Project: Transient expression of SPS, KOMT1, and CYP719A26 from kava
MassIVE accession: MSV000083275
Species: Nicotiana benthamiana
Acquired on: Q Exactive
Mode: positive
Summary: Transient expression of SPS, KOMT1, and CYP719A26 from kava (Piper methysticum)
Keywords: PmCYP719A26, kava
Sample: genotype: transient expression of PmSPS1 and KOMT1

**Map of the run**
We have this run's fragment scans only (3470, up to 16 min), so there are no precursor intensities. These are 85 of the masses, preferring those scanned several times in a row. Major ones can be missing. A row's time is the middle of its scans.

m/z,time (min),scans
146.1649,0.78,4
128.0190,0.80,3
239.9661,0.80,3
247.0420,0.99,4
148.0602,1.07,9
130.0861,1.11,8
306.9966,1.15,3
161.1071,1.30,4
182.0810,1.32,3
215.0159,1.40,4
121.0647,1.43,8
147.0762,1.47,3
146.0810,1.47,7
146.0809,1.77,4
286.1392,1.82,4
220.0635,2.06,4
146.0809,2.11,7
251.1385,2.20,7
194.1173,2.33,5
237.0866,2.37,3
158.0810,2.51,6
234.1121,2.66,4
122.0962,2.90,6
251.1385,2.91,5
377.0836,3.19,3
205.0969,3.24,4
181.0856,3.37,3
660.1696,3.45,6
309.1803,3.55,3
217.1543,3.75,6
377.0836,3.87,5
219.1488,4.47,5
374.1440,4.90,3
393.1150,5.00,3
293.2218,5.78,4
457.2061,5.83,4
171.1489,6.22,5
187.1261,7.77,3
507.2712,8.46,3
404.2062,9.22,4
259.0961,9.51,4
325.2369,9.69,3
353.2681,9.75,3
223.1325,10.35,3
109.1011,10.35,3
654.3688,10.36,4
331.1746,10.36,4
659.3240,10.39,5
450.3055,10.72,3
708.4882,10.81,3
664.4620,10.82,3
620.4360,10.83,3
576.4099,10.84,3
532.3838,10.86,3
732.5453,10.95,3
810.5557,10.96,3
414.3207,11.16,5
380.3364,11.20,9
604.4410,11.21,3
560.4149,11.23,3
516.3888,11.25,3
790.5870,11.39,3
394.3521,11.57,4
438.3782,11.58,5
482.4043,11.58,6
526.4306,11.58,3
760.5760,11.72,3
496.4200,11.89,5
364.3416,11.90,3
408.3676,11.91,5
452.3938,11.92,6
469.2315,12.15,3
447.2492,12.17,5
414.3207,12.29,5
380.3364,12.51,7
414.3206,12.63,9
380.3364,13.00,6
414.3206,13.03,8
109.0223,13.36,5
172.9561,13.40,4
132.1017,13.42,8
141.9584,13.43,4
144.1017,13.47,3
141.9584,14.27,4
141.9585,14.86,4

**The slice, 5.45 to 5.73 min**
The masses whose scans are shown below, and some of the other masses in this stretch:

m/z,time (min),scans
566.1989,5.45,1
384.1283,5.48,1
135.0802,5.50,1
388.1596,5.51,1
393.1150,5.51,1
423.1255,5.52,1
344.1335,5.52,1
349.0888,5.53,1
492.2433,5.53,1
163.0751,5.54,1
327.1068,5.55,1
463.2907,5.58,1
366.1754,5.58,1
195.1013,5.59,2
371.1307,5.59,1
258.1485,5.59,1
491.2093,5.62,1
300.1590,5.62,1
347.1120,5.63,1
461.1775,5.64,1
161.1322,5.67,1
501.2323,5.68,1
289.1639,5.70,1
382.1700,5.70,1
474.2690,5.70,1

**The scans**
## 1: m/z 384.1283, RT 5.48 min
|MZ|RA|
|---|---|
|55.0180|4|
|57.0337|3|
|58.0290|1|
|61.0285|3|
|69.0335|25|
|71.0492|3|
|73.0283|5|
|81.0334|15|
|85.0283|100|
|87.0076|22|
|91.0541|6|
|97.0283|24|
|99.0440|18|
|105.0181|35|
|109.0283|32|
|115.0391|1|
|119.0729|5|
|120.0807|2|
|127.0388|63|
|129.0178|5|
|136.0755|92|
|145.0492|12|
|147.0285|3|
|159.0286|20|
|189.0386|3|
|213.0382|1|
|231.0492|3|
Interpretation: Ion formula C17H22NO9+; adduct and structure open. (p = 0.97).
Peaks:
- 159.0286 = C6H7O5+
- 145.0492 = C6H9O4+
- 136.0755 = C8H10NO+
- 129.0178 = C5H5O4+
- 127.0388 = C6H7O3+
- 109.0283 = C6H5O2+
- 105.0181 = C3H5O4+
- 99.0440 = C5H7O2+
- 97.0283 = C5H5O2+
- 91.0541 = C7H7+
- 87.0076 = C3H3O3+
- 85.0283 = C4H5O2+
- 81.0334 = C5H5O+
- 73.0283 = C3H5O2+
- 69.0335 = C4H5O+

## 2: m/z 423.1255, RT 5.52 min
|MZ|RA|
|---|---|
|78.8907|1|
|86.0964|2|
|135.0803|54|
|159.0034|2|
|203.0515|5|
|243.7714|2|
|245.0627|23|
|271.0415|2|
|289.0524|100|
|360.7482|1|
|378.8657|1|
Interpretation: Fragments with one fitting formula: 135.0803 C9H11O+.

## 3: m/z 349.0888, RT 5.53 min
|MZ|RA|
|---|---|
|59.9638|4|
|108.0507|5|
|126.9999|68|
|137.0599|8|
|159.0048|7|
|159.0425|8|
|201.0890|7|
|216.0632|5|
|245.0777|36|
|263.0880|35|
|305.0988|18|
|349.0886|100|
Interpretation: C15H18NaO8+; most likely C15H18O8 as [M+Na]+. No structure assigned. (p = 0.92).
Peaks:
- 349.0886 = C15H18NaO8+ (precursor)
- 305.0988 = C14H18NaO6+ (loss of CO2)
- 263.0880 = C12H16NaO5+ (loss of C3H2O3)
- 245.0777 = C12H14NaO4+
- 201.0890 = C11H14NaO2+
- 159.0048 = C7H4NaO3+
- 137.0599 = C8H9O2+
- 126.9999 = C3H4NaO4+

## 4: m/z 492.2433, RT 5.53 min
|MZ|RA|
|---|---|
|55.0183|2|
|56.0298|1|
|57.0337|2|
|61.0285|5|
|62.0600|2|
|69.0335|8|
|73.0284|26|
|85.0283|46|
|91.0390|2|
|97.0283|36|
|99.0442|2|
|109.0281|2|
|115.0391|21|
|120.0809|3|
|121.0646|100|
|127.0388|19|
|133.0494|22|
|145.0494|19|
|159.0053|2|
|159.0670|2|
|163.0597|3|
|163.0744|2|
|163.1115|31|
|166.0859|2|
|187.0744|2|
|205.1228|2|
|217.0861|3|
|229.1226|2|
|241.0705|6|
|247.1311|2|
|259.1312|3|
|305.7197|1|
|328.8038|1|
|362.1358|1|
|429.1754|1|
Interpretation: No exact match. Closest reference: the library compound, CC(CCc1ccc(O)cc1)OC1OC(COC2OCC(O)(CO)C2O)C(O)C(O)C1O ([M+NH4]+ 478.2283), shifted by +14.0157 (+CH2). (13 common, 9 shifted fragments) Ion C22H38NO11+, neutral C22H34O11. The scaffold is a hypothesis.
Peaks:
- 229.1226 = C15H17O2+
- 217.0861 = C13H13O3+
- 205.1228 = C13H17O2+
- 187.0744 = C12H11O2+
- 163.1115 = C11H15O+
- 163.0744 = C10H11O2+
- 145.0494 = C6H9O4+
- 133.0494 = C5H9O4+
- 127.0388 = C6H7O3+
- 121.0646 = C8H9O+
- 115.0391 = C5H7O3+
- 109.0281 = C6H5O2+
- 99.0442 = C5H7O2+
- 97.0283 = C5H5O2+
- 91.0390 = C3H7O3+
- 85.0283 = C4H5O2+
- 73.0284 = C3H5O2+
- 69.0335 = C4H5O+
- 61.0285 = C2H5O2+
- 57.0337 = C3H5O+

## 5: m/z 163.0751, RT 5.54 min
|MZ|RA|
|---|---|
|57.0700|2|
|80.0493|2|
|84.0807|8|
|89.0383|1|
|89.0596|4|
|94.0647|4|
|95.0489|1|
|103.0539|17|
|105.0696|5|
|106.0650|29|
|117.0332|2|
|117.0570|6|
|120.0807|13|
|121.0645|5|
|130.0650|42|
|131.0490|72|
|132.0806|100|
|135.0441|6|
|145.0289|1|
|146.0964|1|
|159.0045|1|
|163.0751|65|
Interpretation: Precursor loses CH4O to 131.0490, C2H4O2 to 103.0539. Fragments with one fitting formula: 106.0650 C7H8N+, 103.0539 C8H7+, 84.0807 C5H10N+.

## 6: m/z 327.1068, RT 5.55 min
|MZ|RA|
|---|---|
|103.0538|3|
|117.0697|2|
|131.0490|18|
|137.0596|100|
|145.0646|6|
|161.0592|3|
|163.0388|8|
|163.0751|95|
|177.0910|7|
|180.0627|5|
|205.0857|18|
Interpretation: Comes out with scan 3, and the two masses fit one molecule, C15H18O8, as [M+Na]+ there and [M+H]+ here. That would make the ion C15H19O8+.
Peaks:
- 205.0857 = C12H13O3+
- 177.0910 = C11H13O2+
- 163.0751 = C10H11O2+
- 163.0388 = C9H7O3+
- 145.0646 = C10H9O+
- 137.0596 = C8H9O2+
- 131.0490 = C9H7O+

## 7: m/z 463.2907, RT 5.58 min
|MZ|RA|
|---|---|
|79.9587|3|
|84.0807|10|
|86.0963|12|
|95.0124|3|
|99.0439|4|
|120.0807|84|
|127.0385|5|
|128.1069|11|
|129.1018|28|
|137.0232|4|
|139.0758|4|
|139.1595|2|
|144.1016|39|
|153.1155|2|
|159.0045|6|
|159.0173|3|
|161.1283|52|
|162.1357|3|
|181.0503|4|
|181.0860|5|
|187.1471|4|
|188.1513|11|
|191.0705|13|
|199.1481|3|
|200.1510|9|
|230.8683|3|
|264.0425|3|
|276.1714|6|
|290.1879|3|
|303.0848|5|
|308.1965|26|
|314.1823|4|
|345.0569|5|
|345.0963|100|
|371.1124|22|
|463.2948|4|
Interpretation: C24H39N4O5+; most likely C24H38N4O5 as [M+H]+. No structure assigned. (p = 0.92). Class: Polypeptides.
Peaks:
- 463.2948 = C24H39N4O5+ (precursor)
- 308.1965 = C16H26N3O3+
- 191.0705 = C11H11O3+
- 181.0860 = C10H13O3+
- 161.1283 = C7H17N2O2+
- 144.1016 = C7H14NO2+
- 139.0758 = C8H11O2+
- 129.1018 = C6H13N2O+
- 128.1069 = C7H14NO+
- 127.0385 = C6H7O3+
- 120.0807 = C8H10N+
- 99.0439 = C5H7O2+
- 86.0963 = C5H12N+
- 84.0807 = C5H10N+
Chance of each structure for C24H38N4O5 [M+H]+:
- COC(=O)C(CCCCN)NC(=O)C(Cc1ccccc1)NC(=O)C(CC(C)C)NC(C)=O (in silico), p=0.14
- CCC(C)C(NC(C)=O)C(=O)NC(Cc1ccccc1)C(=O)NC(CCCCN)C(=O)OC (in silico), p=0.05
- none of these, p=0.81

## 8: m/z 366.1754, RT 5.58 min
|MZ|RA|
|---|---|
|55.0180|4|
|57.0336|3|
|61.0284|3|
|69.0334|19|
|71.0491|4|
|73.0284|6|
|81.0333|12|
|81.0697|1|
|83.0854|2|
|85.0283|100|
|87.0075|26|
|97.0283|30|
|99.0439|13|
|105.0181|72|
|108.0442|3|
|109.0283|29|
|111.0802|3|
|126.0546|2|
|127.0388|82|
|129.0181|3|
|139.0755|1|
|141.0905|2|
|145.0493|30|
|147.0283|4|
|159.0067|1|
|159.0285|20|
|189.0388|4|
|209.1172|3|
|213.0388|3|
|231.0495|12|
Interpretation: C15H28NO9+; most likely C15H24O9 as [M+NH4]+. No structure assigned. (p = 1.00).
Peaks:
- 189.0388 = C7H9O6+
- 159.0285 = C6H7O5+
- 145.0493 = C6H9O4+
- 127.0388 = C6H7O3+
- 109.0283 = C6H5O2+
- 105.0181 = C3H5O4+
- 99.0439 = C5H7O2+
- 97.0283 = C5H5O2+
- 87.0075 = C3H3O3+
- 85.0283 = C4H5O2+
- 81.0333 = C5H5O+
- 73.0284 = C3H5O2+
- 69.0334 = C4H5O+
Chance of each structure for C15H24O9 [M+NH4]+:
- CCC=CCCOC1OC(COC(=O)CC(=O)O)C(O)C(O)C1O, p=0.43
- none of these, p=0.57

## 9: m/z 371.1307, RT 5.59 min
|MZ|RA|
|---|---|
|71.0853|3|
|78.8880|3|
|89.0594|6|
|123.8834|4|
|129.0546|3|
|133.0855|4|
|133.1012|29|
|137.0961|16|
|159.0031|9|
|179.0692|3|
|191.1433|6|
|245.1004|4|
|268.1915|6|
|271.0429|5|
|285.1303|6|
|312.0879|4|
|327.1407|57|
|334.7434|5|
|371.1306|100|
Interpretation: Comes out with scan 8, and together they fit one molecule, C15H24O9, as [M+NH4]+ there and [M+Na]+ here. [M+Na]+ of C15H24O9; a weak lead is CCC=CCCOC1OC(COC(=O)CC(=O)O)C(O)C(O)C1O or something close to it. (p = 0.61).
Peaks:
- 371.1306 = C15H24NaO9+ (precursor)
- 327.1407 = C14H24NaO7+ (loss of CO2)
- 285.1303 = C12H22NaO6+ (loss of C3H2O3)
- 271.0429 = C9H12NaO8+
- 191.1433 = C13H19O+
- 179.0692 = C10H11O3+
- 137.0961 = C9H13O+
- 133.1012 = C10H13+
- 133.0855 = C6H13O3+
- 129.0546 = C6H9O3+
- 89.0594 = C4H9O2+
- 71.0853 = C5H11+

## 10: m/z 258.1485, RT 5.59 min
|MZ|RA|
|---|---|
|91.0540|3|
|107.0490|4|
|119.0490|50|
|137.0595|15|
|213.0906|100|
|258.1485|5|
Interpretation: Ion formula C16H20NO2+; adduct and structure open. (p = 1.00). Class: Benzene and substituted derivatives.
Peaks:
- 258.1485 = C16H20NO2+ (precursor)
- 213.0906 = C14H13O2+ (loss of C2H7N)
- 137.0595 = C8H9O2+
- 119.0490 = C8H7O+

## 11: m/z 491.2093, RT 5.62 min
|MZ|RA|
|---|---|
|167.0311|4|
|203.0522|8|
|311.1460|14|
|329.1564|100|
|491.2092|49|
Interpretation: C20H36NaO12+; most likely C20H36O12 as [M+Na]+. No structure assigned. (p = 0.98).
Peaks:
- 491.2092 = C20H36NaO12+ (precursor)
- 329.1564 = C14H26NaO7+
- 311.1460 = C14H24NaO6+
- 203.0522 = C6H12NaO6+

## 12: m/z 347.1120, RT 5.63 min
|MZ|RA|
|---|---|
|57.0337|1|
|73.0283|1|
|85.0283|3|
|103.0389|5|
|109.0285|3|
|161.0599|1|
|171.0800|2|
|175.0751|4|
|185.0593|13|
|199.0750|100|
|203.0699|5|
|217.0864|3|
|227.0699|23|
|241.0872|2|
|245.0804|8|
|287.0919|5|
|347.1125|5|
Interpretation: Ion formula C18H19O7+; adduct and structure open. (p = 0.99).
Peaks:
- 347.1125 = C18H19O7+ (precursor)
- 287.0919 = C16H15O5+ (loss of C2H4O2)
- 245.0804 = C14H13O4+
- 227.0699 = C14H11O3+
- 203.0699 = C12H11O3+
- 199.0750 = C13H11O2+
- 185.0593 = C12H9O2+
- 103.0389 = C4H7O3+

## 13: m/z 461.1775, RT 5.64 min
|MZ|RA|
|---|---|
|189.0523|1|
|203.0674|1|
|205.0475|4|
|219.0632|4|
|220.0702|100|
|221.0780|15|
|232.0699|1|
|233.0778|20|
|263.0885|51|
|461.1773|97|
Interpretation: C22H30NaO9+; most likely C22H30O9 as [M+Na]+. No structure assigned. (p = 0.98).
Peaks:
- 461.1773 = C22H30NaO9+ (precursor)
- 263.0885 = C12H16NaO5+
- 233.0778 = C11H14NaO4+
- 221.0780 = C10H14NaO4+
- 220.0702 = C10H13NaO4+•
- 219.0632 = C10H12NaO4+
Chance of each structure for C22H30O9 [M+Na]+:
- COc1cc(C(O)C(CO)Oc2c(OC)cc(C(C)O)cc2OC)cc(OC)c1OC (in silico), p=0.13
- COc1cc(C(Oc2c(OC)cc(C(C)O)cc2OC)C(CO)OC)cc(OC)c1O (in silico), p=0.03
- none of these, p=0.84

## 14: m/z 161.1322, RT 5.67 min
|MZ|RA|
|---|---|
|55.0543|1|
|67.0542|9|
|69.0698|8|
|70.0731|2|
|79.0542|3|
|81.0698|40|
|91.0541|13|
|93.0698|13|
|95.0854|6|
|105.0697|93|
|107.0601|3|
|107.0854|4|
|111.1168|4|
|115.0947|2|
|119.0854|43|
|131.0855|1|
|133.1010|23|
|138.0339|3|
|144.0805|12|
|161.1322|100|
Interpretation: Ion formula C12H17+; adduct and structure open. May be an in-source fragment. (p = 0.99).
Peaks:
- 161.1322 = C12H17+ (precursor)
- 133.1010 = C10H13+ (loss of C2H4)
- 119.0854 = C9H11+ (loss of C3H6)
- 107.0854 = C8H11+ (loss of C4H6)
- 105.0697 = C8H9+ (loss of C4H8)
- 95.0854 = C7H11+ (loss of C5H6)
- 93.0698 = C7H9+ (loss of C5H8)
- 91.0541 = C7H7+ (loss of C5H10)
- 81.0698 = C6H9+ (loss of C6H8)
- 69.0698 = C5H9+ (loss of C7H8)
- 67.0542 = C5H7+ (loss of C7H10)

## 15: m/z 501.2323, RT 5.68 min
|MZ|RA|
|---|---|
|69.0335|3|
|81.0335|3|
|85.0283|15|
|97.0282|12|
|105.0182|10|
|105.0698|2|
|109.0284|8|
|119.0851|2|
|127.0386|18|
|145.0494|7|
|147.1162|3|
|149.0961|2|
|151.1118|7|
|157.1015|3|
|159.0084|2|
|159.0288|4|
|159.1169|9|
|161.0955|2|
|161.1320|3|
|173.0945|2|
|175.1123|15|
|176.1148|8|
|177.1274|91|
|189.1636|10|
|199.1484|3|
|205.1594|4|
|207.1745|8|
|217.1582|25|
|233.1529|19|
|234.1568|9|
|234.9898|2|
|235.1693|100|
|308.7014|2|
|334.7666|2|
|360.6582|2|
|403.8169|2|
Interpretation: Ion formula C24H37O11+; adduct and structure open. (p = 0.97).
Peaks:
- 235.1693 = C15H23O2+
- 233.1529 = C15H21O2+
- 217.1582 = C15H21O+
- 207.1745 = C14H23O+
- 189.1636 = C14H21+
- 177.1274 = C12H17O+
- 175.1123 = C12H15O+
- 159.1169 = C12H15+
- 151.1118 = C10H15O+
- 145.0494 = C6H9O4+
- 127.0386 = C6H7O3+
- 109.0284 = C6H5O2+
- 105.0182 = C3H5O4+
- 97.0282 = C5H5O2+
- 85.0283 = C4H5O2+

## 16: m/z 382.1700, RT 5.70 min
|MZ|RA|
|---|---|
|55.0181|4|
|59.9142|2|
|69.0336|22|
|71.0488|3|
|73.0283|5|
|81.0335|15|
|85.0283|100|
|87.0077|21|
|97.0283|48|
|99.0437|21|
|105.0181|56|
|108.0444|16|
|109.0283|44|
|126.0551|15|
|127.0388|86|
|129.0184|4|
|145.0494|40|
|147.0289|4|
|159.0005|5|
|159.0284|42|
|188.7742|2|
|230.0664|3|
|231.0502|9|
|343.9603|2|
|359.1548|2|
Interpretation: C15H28NO10+; most likely C15H24O10 as [M+NH4]+. No structure assigned. (p = 0.91).
Peaks:
- 159.0284 = C6H7O5+
- 147.0289 = C5H7O5+
- 145.0494 = C6H9O4+
- 127.0388 = C6H7O3+
- 109.0283 = C6H5O2+
- 105.0181 = C3H5O4+
- 99.0437 = C5H7O2+
- 97.0283 = C5H5O2+
- 87.0077 = C3H3O3+
- 85.0283 = C4H5O2+
- 81.0335 = C5H5O+
- 73.0283 = C3H5O2+
- 69.0336 = C4H5O+
- 55.0181 = C3H3O+
Chance of each structure for C15H24O10 [M+NH4]+:
- CCCCCC(=O)OC1OC(COC(=O)CC(=O)O)C(O)C(O)C1O (in silico), p=0.20
- none of these, p=0.80

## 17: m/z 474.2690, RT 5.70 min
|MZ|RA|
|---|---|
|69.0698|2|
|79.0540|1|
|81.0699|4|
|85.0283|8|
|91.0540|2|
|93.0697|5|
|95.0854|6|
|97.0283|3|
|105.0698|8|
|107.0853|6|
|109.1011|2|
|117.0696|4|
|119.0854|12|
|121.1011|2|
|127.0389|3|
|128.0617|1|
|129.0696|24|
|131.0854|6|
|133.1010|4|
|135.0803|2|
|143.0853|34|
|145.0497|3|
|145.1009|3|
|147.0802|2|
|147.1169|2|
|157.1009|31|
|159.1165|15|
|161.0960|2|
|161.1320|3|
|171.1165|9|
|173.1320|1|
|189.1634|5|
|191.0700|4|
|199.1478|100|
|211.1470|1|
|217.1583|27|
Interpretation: C23H40NO9+; most likely C23H36O9 as [M+NH4]+. No structure assigned. (p = 0.99). Class: Prenol lipids.
Peaks:
- 217.1583 = C15H21O+
- 199.1478 = C15H19+
- 191.0700 = C11H11O3+
- 189.1634 = C14H21+
- 171.1165 = C13H15+
- 159.1165 = C12H15+
- 157.1009 = C12H13+
- 143.0853 = C11H11+
- 131.0854 = C10H11+
- 129.0696 = C10H9+
- 119.0854 = C9H11+
- 107.0853 = C8H11+
- 105.0698 = C8H9+
- 95.0854 = C7H11+
- 93.0697 = C7H9+
- 85.0283 = C4H5O2+

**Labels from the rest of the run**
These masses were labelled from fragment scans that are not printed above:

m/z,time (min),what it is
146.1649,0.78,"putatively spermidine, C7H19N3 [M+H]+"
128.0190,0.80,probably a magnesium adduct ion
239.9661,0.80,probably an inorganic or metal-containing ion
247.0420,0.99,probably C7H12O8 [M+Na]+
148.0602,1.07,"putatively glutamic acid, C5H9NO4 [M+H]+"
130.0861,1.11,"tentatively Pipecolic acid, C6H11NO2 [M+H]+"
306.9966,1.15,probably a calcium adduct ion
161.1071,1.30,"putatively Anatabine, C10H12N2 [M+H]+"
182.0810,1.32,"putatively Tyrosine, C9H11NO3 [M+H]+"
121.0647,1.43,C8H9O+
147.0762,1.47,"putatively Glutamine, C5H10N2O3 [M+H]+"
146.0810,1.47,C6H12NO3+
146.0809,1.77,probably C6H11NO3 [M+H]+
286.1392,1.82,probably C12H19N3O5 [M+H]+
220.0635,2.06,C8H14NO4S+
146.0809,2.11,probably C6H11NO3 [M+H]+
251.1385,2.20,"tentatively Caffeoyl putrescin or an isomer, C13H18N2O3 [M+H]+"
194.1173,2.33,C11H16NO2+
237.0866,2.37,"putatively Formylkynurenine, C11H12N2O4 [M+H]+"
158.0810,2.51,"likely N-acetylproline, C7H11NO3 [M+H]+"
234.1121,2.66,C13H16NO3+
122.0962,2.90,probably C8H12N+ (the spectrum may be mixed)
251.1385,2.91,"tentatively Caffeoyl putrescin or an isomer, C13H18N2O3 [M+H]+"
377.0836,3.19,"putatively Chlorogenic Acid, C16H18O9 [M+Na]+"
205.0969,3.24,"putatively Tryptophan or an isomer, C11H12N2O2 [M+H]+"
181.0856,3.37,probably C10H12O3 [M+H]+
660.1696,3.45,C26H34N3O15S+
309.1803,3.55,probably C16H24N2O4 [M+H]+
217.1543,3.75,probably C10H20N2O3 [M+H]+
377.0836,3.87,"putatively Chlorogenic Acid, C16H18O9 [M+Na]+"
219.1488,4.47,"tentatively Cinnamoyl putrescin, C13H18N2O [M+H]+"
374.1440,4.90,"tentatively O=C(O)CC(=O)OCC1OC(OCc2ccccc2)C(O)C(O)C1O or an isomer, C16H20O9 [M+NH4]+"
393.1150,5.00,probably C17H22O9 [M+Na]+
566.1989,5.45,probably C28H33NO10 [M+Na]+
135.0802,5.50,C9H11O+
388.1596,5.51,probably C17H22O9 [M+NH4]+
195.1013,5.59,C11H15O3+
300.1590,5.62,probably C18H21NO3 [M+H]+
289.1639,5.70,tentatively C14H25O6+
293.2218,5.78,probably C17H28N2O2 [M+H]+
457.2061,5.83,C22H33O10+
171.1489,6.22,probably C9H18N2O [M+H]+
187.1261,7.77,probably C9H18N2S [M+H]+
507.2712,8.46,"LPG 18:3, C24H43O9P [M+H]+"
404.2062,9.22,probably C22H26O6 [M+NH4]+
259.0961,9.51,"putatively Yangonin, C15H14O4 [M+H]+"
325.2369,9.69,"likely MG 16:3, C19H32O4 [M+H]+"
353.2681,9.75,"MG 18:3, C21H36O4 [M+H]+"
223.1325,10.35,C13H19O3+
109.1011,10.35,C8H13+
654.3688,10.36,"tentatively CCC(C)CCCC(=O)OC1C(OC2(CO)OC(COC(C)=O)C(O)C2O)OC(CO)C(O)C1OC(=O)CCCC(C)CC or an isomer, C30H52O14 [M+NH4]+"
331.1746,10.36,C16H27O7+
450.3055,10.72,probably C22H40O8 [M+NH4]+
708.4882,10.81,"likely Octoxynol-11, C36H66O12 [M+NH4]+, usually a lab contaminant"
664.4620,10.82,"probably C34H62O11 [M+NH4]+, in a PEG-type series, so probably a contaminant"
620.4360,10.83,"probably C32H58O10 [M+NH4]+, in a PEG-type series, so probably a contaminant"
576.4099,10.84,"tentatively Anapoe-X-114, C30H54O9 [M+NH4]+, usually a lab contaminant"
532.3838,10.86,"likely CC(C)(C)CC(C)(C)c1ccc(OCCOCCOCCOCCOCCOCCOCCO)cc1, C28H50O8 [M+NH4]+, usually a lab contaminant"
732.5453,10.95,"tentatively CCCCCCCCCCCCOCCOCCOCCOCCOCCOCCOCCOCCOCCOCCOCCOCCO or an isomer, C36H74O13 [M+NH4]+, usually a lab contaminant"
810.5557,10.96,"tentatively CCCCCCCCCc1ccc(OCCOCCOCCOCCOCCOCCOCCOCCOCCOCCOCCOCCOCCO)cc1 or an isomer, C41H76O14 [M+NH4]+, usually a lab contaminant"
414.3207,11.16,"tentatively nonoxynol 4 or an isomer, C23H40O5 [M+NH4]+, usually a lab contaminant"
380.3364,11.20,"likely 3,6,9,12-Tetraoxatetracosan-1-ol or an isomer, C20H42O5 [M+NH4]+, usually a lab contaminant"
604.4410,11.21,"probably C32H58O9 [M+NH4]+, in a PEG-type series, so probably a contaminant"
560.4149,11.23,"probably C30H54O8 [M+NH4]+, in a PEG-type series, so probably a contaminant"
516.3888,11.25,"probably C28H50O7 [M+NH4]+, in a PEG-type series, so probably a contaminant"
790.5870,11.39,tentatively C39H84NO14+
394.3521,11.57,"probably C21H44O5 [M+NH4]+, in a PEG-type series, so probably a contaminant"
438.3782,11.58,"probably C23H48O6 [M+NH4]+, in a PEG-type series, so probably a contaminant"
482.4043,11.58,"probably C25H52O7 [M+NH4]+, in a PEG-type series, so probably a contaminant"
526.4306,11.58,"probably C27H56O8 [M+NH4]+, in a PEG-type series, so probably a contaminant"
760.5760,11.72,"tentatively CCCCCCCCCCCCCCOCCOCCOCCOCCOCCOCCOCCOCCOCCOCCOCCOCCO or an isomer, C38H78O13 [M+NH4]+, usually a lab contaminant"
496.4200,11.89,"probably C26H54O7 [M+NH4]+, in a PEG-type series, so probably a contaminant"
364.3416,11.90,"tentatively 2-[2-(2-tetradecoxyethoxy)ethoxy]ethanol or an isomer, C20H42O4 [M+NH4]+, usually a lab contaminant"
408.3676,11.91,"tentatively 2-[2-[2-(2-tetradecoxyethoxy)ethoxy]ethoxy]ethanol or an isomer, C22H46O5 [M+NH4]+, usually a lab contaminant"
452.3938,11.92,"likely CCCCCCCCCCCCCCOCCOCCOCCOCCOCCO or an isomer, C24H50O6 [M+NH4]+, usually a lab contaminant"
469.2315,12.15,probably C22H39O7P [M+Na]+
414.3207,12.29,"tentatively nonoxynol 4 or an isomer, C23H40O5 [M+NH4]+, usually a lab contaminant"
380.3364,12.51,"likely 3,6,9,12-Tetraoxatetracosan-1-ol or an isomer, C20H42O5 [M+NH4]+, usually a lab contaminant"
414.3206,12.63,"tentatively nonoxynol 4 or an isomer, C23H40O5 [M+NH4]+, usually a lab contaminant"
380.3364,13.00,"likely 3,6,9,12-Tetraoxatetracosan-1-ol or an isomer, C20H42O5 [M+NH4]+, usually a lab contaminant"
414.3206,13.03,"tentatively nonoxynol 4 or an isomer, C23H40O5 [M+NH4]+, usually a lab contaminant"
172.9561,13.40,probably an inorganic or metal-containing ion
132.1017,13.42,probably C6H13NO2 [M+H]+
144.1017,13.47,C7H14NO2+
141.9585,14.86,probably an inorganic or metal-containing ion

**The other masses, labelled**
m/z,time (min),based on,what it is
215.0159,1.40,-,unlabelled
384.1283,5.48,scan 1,C17H22NO9+
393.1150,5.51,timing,probably [M+Na]+ of the molecule that gives 388.1596 (C17H22O9)
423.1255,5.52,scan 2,unlabelled
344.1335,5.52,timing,probably [M+NH4]+ of the molecule that gives 327.1068 (C15H18O8)
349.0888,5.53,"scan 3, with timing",probably [M+Na]+ of the molecule that gives 327.1068 (C15H18O8)
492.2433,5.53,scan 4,probably C22H34O11 [M+NH4]+
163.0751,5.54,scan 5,unlabelled
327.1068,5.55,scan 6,probably C15H18O8 [M+H]+
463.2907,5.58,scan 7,probably C24H38N4O5 [M+H]+
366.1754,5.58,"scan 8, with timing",probably [M+NH4]+ of the molecule that gives 371.1307 (tentatively CCC=CCCOC1OC(COC(=O)CC(=O)O)C(O)C(O)C1O or an isomer)
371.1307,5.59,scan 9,"tentatively CCC=CCCOC1OC(COC(=O)CC(=O)O)C(O)C(O)C1O or an isomer, C15H24O9 [M+Na]+"
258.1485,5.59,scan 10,C16H20NO2+
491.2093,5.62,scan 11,probably C20H36O12 [M+Na]+
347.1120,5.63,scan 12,C18H19O7+
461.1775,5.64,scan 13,probably C22H30O9 [M+Na]+
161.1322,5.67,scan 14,C12H17+
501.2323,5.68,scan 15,C24H37O11+
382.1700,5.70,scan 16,probably C15H24O10 [M+NH4]+
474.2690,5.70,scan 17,probably C23H36O9 [M+NH4]+
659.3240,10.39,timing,probably [M+Na]+ of the molecule that gives 654.3688 (C30H52O14)
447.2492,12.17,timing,probably [M+H]+ of the molecule that gives 469.2315 (C22H39O7P)
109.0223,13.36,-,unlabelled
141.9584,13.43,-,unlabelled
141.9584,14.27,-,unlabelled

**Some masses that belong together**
- At 5.51 min, 2 masses probably come from one molecule, C17H22O9: 388.1596 [M+NH4]+ and 393.1150 [M+Na]+.
- At 5.55 min, 3 masses probably come from one molecule, C15H18O8: 327.1068 [M+H]+, 349.0888 [M+Na]+ and 344.1335 [M+NH4]+.
- At 5.59 min, 2 masses probably come from one molecule, tentatively CCC=CCCOC1OC(COC(=O)CC(=O)O)C(O)C(O)C1O or an isomer (C15H24O9): 371.1307 [M+Na]+ and 366.1754 [M+NH4]+.
- At 10.36 min, 2 masses probably come from one molecule, tentatively CCC(C)CCCC(=O)OC1C(OC2(CO)OC(COC(C)=O)C(O)C2O)OC(CO)C(O)C1OC(=O)CCCC(C)CC or an isomer (C30H52O14): 654.3688 [M+NH4]+ and 659.3240 [M+Na]+.
- At 12.15 min, 2 masses probably come from one molecule, C22H39O7P: 469.2315 [M+Na]+ and 447.2492 [M+H]+.